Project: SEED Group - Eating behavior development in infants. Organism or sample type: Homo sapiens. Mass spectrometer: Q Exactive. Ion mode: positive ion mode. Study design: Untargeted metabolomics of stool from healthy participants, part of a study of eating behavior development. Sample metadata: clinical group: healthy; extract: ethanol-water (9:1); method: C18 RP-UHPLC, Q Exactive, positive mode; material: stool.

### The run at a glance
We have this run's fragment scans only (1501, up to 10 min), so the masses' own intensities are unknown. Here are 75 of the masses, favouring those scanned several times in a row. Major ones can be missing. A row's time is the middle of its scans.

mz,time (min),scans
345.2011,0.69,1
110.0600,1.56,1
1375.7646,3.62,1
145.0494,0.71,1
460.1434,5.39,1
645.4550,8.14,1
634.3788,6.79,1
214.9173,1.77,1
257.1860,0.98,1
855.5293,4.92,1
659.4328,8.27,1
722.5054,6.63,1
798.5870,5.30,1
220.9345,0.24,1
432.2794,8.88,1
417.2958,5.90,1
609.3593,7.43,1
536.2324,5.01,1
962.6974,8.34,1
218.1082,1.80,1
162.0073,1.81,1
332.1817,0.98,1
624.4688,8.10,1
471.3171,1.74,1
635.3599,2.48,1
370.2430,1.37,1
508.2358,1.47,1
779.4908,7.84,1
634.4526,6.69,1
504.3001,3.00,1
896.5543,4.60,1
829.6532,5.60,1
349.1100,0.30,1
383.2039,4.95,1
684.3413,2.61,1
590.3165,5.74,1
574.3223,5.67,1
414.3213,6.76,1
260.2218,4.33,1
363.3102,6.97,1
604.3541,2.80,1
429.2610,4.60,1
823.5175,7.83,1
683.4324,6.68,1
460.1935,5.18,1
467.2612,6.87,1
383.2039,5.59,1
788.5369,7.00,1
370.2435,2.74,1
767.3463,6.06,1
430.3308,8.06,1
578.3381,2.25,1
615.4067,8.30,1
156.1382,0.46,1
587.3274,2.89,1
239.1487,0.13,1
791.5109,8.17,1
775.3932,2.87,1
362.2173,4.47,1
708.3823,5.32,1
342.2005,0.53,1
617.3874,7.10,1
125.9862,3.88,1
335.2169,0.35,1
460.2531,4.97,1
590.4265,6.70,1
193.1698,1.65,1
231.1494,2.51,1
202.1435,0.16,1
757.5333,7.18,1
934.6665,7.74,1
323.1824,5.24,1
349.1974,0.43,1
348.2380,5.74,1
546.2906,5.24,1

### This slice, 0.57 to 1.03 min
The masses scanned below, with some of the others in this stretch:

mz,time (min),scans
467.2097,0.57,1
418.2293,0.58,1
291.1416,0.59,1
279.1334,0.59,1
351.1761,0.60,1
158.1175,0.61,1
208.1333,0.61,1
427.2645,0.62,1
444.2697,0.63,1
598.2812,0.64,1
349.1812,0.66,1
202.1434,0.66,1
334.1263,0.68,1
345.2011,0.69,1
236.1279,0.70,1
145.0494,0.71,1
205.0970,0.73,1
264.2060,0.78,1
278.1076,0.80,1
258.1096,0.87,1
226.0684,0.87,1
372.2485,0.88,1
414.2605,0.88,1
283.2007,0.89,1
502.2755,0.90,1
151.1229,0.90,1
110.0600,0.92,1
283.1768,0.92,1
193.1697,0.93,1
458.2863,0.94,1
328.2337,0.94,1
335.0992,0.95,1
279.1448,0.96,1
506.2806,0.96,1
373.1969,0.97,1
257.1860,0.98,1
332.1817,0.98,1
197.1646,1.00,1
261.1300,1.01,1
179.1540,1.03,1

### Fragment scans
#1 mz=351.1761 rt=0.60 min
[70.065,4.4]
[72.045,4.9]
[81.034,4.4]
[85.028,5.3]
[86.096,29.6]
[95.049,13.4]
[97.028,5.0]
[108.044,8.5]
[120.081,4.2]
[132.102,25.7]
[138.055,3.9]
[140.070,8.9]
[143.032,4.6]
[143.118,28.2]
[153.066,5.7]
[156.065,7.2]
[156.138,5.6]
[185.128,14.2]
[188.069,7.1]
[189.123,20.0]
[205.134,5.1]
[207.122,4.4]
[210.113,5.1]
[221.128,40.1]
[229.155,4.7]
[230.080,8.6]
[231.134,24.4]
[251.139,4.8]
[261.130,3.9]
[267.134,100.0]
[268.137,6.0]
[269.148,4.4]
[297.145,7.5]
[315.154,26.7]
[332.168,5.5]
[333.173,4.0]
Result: C14H27N2O8+; most likely C14H26N2O8 as [M+H]+. No structure assigned. Class: Carboxylic acids and derivatives.
Peak assignments: 315.154 C14H23N2O6+; 297.145 C14H21N2O5+; 269.148 C13H21N2O4+; 267.134 C13H19N2O4+; 251.139 C13H19N2O3+; 231.134 C10H19N2O4+; 229.155 C11H21N2O3+; 221.128 C12H17N2O2+; 210.113 C11H16NO3+; 207.122 C9H19O5+; 205.134 C12H17N2O+; 189.123 C8H17N2O3+; 185.128 C9H17N2O2+; 156.138 C9H18NO+; 156.065 C7H10NO3+; 153.066 C7H9N2O2+; 143.118 C7H15N2O+; 140.070 C7H10NO2+; 132.102 C6H14NO2+; 120.081 C8H10N+; 108.044 C6H6NO+; 97.028 C5H5O2+; 95.049 C6H7O+; 86.096 C5H12N+; 85.028 C4H5O2+; 81.034 C5H5O+; 72.045 C3H6NO+; 70.065 C4H8N+

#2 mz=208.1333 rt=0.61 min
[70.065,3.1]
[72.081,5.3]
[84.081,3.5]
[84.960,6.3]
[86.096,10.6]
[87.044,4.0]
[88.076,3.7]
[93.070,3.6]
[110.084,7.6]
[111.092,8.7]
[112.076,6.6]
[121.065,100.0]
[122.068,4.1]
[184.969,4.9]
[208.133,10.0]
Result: The ion is C12H18NO2+.
Peak assignments: 208.133 C12H18NO2+ (precursor); 121.065 C8H9O+; 112.076 C6H10NO+; 86.096 C5H12N+; 72.081 C4H10N+

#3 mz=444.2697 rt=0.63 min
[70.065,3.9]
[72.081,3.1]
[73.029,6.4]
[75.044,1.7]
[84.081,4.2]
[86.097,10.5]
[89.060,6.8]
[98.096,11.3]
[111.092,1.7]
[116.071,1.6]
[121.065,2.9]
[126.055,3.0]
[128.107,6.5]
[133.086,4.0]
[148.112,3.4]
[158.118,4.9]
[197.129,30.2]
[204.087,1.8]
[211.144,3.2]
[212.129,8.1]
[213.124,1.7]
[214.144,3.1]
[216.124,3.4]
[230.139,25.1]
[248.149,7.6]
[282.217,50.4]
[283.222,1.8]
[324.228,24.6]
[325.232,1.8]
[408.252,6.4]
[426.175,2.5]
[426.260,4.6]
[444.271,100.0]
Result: Ion formula probably C21H38N3O7+.
Peak assignments: 444.271 C21H38N3O7+ (precursor); 426.260 C21H36N3O6+; 324.228 C17H30N3O3+; 282.217 C15H28N3O2+; 248.149 C11H22NO5+; 230.139 C11H20NO4+; 216.124 C10H18NO4+; 214.144 C11H20NO3+; 212.129 C11H18NO3+; 211.144 C11H19N2O2+; 197.129 C10H17N2O2+; 158.118 C8H16NO2+; 148.112 C10H14N+; 128.107 C7H14NO+; 126.055 C6H8NO2+; 121.065 C8H9O+; 98.096 C6H12N+; 89.060 C4H9O2+; 86.097 C5H12N+; 84.081 C5H10N+; 73.029 C3H5O2+; 72.081 C4H10N+; 70.065 C4H8N+

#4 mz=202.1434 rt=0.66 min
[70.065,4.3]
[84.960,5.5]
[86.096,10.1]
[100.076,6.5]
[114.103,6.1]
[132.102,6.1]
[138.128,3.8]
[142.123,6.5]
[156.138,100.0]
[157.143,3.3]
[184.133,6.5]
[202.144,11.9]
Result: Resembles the [M+H]+ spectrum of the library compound (CC(C)CC(NCC(O)C(O)CO)C(=O)O, m/z 236.1492); the precursor differs by -H2O2. So [M+H]+ of C10H19NO3. The link is tentative.
Peak assignments: 202.144 C10H20NO3+ (precursor); 184.133 C10H18NO2+; 156.138 C9H18NO+; 138.128 C9H16N+; 132.102 C6H14NO2+; 86.096 C5H12N+; 70.065 C4H8N+

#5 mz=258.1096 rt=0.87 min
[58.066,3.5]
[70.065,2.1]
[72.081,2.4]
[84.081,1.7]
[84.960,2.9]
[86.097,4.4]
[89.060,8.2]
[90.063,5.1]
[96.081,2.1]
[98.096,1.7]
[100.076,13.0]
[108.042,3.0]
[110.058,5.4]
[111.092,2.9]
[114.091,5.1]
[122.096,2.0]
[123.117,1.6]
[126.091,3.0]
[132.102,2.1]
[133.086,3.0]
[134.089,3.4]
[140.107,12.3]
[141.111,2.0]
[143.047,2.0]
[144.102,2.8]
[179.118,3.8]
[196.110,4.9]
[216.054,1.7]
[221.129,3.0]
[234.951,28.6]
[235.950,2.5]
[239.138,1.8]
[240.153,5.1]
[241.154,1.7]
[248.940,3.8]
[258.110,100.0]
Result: C13H17NNaO3+; most likely C13H17NO3 as [M+Na]+. No structure assigned. This ion alone may not settle the call.
Peak assignments: 258.110 C13H17NNaO3+ (precursor); 196.110 C12H15NNa+; 144.102 C7H14NO2+; 143.047 C8H8NaO+; 140.107 C8H14NO+; 132.102 C6H14NO2+; 126.091 C7H12NO+; 123.117 C9H15+; 122.096 C8H12N+; 114.091 C6H12NO+; 110.058 C4H9NNaO+; 108.042 C4H7NNaO+; 100.076 C5H10NO+; 98.096 C6H12N+; 96.081 C6H10N+; 86.097 C5H12N+; 84.081 C5H10N+; 72.081 C4H10N+; 70.065 C4H8N+; 58.066 C3H8N+

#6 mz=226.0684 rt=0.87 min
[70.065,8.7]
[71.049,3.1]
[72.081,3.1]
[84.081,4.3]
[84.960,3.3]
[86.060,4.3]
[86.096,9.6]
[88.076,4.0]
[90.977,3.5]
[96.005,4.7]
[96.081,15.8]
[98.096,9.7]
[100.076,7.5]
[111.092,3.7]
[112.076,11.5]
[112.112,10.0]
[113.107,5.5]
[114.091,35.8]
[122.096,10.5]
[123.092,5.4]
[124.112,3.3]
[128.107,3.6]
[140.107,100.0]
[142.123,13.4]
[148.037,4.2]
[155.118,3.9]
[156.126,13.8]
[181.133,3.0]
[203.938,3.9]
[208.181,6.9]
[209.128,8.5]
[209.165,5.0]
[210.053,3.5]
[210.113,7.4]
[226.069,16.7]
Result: The ion is C8H13NNaO5+. This ion alone may not settle the call. Some main peaks are unassigned, so the spectrum may be mixed.

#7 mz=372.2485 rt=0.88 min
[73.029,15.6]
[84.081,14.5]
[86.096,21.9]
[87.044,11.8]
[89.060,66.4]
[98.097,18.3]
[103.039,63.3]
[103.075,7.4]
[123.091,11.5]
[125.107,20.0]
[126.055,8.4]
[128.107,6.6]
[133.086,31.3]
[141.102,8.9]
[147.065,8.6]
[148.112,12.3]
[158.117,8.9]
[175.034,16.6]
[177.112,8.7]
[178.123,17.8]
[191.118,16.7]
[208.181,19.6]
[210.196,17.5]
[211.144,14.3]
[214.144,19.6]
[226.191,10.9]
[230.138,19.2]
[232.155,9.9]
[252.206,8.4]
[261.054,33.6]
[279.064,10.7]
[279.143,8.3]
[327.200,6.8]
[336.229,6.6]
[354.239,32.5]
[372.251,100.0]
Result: Ion formula probably C18H34N3O5+.
Peak assignments: 372.251 C18H34N3O5+ (precursor); 354.239 C18H32N3O4+; 336.229 C18H30N3O3+; 252.206 C14H26N3O+; 232.155 C11H22NO4+; 230.138 C11H20NO4+; 226.191 C12H24N3O+; 214.144 C11H20NO3+; 211.144 C11H19N2O2+; 210.196 C12H24N3+; 208.181 C12H22N3+; 191.118 C11H15N2O+; 178.123 C11H16NO+; 175.034 C5H7N2O5+; 158.117 C8H16NO2+; 148.112 C10H14N+; 147.065 C6H11O4+; 141.102 C7H13N2O+; 128.107 C7H14NO+; 126.055 C6H8NO2+; 125.107 C7H13N2+; 123.091 C7H11N2+; 103.075 C5H11O2+; 103.039 C4H7O3+; 98.097 C6H12N+; 87.044 C4H7O2+; 86.096 C5H12N+; 84.081 C5H10N+; 73.029 C3H5O2+

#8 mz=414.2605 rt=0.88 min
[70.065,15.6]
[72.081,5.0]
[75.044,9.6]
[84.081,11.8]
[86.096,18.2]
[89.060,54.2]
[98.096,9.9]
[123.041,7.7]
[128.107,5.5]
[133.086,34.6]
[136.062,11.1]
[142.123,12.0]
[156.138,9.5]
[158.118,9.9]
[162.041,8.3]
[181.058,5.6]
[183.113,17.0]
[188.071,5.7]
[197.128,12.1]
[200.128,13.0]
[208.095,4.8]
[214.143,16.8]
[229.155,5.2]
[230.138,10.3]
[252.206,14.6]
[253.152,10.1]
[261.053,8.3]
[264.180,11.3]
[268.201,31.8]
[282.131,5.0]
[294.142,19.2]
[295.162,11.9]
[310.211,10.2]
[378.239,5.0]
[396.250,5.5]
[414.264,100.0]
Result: Precursor loses H2O to 396.250. Fragments with one fitting formula: 158.118 C8H16NO2+, 156.138 C9H18NO+, 142.123 C8H16NO+, 128.107 C7H14NO+, 98.096 C6H12N+, 89.060 C4H9O2+, 86.096 C5H12N+, 84.081 C5H10N+, 75.044 C3H7O2+, 72.081 C4H10N+, 70.065 C4H8N+. Commonly read as 89.060 (polyethylene glycol unit), 86.096 (leucine or isoleucine immonium), 84.081 (lysine or pipecolate immonium), though other structures fit. Formula candidates: C20H36N3O6+, score 0.11. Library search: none.

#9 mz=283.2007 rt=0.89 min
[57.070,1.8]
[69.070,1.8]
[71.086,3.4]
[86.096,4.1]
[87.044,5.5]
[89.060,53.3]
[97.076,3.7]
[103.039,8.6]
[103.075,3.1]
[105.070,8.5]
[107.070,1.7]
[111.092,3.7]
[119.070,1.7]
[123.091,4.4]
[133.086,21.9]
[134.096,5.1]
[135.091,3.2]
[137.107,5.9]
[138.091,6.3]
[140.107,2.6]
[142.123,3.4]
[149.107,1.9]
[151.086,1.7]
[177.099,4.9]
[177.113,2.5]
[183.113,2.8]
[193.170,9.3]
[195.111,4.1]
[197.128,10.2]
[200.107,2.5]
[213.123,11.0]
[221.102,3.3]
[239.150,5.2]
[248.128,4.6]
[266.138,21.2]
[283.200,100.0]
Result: Fragments with one fitting formula: 142.123 C8H16NO+, 138.091 C8H12NO+, 137.107 C8H13N2+, 135.091 C8H11N2+, 134.096 C9H12N+, 123.091 C7H11N2+, 111.092 C6H11N2+, 105.070 C8H9+, 103.075 C5H11O2+, 103.039 C4H7O3+, 97.076 C5H9N2+, 89.060 C4H9O2+, 87.044 C4H7O2+, 86.096 C5H12N+, 71.086 C5H11+. Commonly read as 89.060 (polyethylene glycol unit), though other structures fit. Formula: undetermined. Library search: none.

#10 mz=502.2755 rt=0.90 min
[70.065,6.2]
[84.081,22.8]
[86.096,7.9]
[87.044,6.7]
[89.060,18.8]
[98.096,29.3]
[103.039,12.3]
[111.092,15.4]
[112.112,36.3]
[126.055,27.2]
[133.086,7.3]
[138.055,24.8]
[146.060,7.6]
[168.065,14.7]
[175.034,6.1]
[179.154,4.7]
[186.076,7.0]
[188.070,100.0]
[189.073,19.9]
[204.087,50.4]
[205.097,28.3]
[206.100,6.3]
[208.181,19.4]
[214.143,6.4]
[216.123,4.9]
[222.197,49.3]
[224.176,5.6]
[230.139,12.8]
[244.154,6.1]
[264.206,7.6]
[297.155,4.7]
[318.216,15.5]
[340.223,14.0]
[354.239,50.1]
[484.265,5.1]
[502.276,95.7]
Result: Precursor loses C6H10O5 to 340.223. Fragments with one fitting formula: 138.055 C7H8NO2+, 126.055 C6H8NO2+, 112.112 C7H14N+, 111.092 C6H11N2+, 103.039 C4H7O3+, 98.096 C6H12N+, 89.060 C4H9O2+, 87.044 C4H7O2+, 86.096 C5H12N+, 84.081 C5H10N+, 70.065 C4H8N+. Commonly read as 89.060 (polyethylene glycol unit), 84.081 (lysine or pipecolate immonium), though other structures fit. Formula: undetermined. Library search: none.

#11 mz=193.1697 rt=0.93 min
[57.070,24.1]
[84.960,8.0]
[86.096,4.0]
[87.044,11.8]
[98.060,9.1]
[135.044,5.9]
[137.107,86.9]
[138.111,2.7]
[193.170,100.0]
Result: The ion is C12H21N2+.
Peak assignments: 193.170 C12H21N2+ (precursor); 137.107 C8H13N2+; 86.096 C5H12N+; 57.070 C4H9+

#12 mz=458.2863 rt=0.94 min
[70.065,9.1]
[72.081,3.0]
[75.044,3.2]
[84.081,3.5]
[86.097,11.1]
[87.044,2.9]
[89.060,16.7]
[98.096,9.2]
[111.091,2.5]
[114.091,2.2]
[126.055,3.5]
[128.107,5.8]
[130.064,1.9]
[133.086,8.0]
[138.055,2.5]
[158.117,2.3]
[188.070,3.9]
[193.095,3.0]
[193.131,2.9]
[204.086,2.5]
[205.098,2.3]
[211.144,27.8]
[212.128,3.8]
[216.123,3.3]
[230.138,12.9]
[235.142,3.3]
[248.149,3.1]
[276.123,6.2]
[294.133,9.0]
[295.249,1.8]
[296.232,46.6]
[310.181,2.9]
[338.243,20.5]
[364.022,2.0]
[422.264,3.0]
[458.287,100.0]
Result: Fragments with one fitting formula: 138.055 C7H8NO2+, 128.107 C7H14NO+, 111.091 C6H11N2+, 98.096 C6H12N+, 89.060 C4H9O2+, 87.044 C4H7O2+, 86.097 C5H12N+, 84.081 C5H10N+, 75.044 C3H7O2+, 72.081 C4H10N+, 70.065 C4H8N+. Commonly read as 89.060 (polyethylene glycol unit), 86.097 (leucine or isoleucine immonium), 70.065 (proline immonium), though other structures fit. Formula: undetermined. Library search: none.

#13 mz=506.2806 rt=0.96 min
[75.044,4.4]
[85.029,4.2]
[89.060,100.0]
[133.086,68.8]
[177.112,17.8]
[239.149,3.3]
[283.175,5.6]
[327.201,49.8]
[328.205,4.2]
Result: C20H44NO13+; most likely C20H40O13 as [M+NH4]+. No structure assigned. Class: Organooxygen compounds.
Ranked candidates for C20H40O13 [M+NH4]+: OCCOCCOCCOCCOCCOCCOCCOC1OC(CO)C(O)C(O)C1O (in silico) (20%); not listed (80%)
Peak assignments: 327.201 C14H31O8+; 283.175 C12H27O7+; 177.112 C8H17O4+; 89.060 C4H9O2+; 85.029 C4H5O2+; 75.044 C3H7O2+

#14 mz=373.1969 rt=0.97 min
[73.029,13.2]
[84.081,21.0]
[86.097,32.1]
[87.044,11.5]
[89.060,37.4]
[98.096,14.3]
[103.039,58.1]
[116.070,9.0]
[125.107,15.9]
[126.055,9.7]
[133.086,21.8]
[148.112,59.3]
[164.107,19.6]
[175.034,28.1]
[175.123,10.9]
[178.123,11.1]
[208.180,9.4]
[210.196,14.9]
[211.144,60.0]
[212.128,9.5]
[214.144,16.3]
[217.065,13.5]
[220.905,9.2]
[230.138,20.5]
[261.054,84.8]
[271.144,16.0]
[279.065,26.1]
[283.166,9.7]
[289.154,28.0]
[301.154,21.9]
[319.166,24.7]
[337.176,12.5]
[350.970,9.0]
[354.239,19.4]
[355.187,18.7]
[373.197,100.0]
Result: The ion is C17H29N2O7+. Class: Carboxylic acids and derivatives. This scan alone may not settle the call.
Peak assignments: 373.197 C17H29N2O7+ (precursor); 355.187 C17H27N2O6+; 337.176 C17H25N2O5+; 319.166 C17H23N2O4+; 301.154 C17H21N2O3+; 289.154 C16H21N2O3+; 283.166 C14H23N2O4+; 271.144 C16H19N2O2+; 230.138 C11H20NO4+; 214.144 C11H20NO3+; 212.128 C11H18NO3+; 211.144 C11H19N2O2+; 178.123 C11H16NO+; 175.123 C11H15N2+; 175.034 C5H7N2O5+; 164.107 C10H14NO+; 148.112 C10H14N+; 126.055 C6H8NO2+; 125.107 C7H13N2+; 116.070 C5H10NO2+; 103.039 C4H7O3+; 98.096 C6H12N+; 89.060 C4H9O2+; 87.044 C4H7O2+; 86.097 C5H12N+; 84.081 C5H10N+; 73.029 C3H5O2+

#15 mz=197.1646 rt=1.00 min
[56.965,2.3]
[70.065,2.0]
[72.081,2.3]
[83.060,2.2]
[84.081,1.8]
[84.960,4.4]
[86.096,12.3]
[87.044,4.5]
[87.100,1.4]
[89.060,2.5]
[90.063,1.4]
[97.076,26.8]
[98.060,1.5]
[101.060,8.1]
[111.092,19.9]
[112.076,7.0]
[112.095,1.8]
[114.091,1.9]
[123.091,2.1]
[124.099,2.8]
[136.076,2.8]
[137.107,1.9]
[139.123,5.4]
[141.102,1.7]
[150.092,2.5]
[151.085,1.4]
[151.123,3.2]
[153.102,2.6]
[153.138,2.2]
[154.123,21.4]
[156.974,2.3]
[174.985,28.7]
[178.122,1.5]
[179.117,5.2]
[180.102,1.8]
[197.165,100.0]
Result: Ion formula probably C11H21N2O+.
Peak assignments: 197.165 C11H21N2O+ (precursor); 154.123 C9H16NO+; 153.138 C9H17N2+; 153.102 C8H13N2O+; 151.123 C9H15N2+; 141.102 C7H13N2O+; 139.123 C8H15N2+; 137.107 C8H13N2+; 123.091 C7H11N2+; 114.091 C6H12NO+; 112.076 C6H10NO+; 111.092 C6H11N2+; 98.060 C5H8NO+; 97.076 C5H9N2+; 86.096 C5H12N+; 84.081 C5H10N+; 83.060 C4H7N2+; 72.081 C4H10N+; 70.065 C4H8N+

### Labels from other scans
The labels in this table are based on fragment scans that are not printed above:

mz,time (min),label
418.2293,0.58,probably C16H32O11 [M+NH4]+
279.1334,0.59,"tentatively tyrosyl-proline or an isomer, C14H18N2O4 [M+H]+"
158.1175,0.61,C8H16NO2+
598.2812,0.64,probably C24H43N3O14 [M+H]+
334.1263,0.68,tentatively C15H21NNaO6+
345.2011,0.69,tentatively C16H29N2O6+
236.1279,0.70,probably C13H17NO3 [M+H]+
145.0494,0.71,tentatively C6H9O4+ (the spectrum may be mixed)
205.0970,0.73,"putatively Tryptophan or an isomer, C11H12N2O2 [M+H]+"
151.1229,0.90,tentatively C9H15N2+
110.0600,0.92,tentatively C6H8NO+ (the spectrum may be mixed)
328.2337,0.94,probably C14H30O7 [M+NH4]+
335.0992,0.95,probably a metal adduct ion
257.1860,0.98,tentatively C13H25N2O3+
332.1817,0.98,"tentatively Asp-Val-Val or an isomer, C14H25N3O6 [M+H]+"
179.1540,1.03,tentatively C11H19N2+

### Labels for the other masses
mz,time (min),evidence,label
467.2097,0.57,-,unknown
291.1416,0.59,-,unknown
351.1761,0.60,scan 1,probably C14H26N2O8 [M+H]+
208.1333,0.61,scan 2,C12H18NO2+
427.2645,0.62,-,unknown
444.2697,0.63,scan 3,tentatively C21H38N3O7+
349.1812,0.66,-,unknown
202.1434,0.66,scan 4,probably C10H19NO3 [M+H]+
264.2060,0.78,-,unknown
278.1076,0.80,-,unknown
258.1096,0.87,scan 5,probably C13H17NO3 [M+Na]+
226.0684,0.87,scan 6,probably C8H13NNaO5+ (the spectrum may be mixed)
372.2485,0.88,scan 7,tentatively C18H34N3O5+
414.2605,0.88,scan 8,unknown
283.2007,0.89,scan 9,unknown
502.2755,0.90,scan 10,unknown
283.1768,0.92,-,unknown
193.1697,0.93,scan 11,C12H21N2+
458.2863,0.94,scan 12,unknown
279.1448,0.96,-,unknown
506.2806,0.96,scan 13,probably C20H40O13 [M+NH4]+
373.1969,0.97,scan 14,probably C17H29N2O7+
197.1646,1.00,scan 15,tentatively C11H21N2O+
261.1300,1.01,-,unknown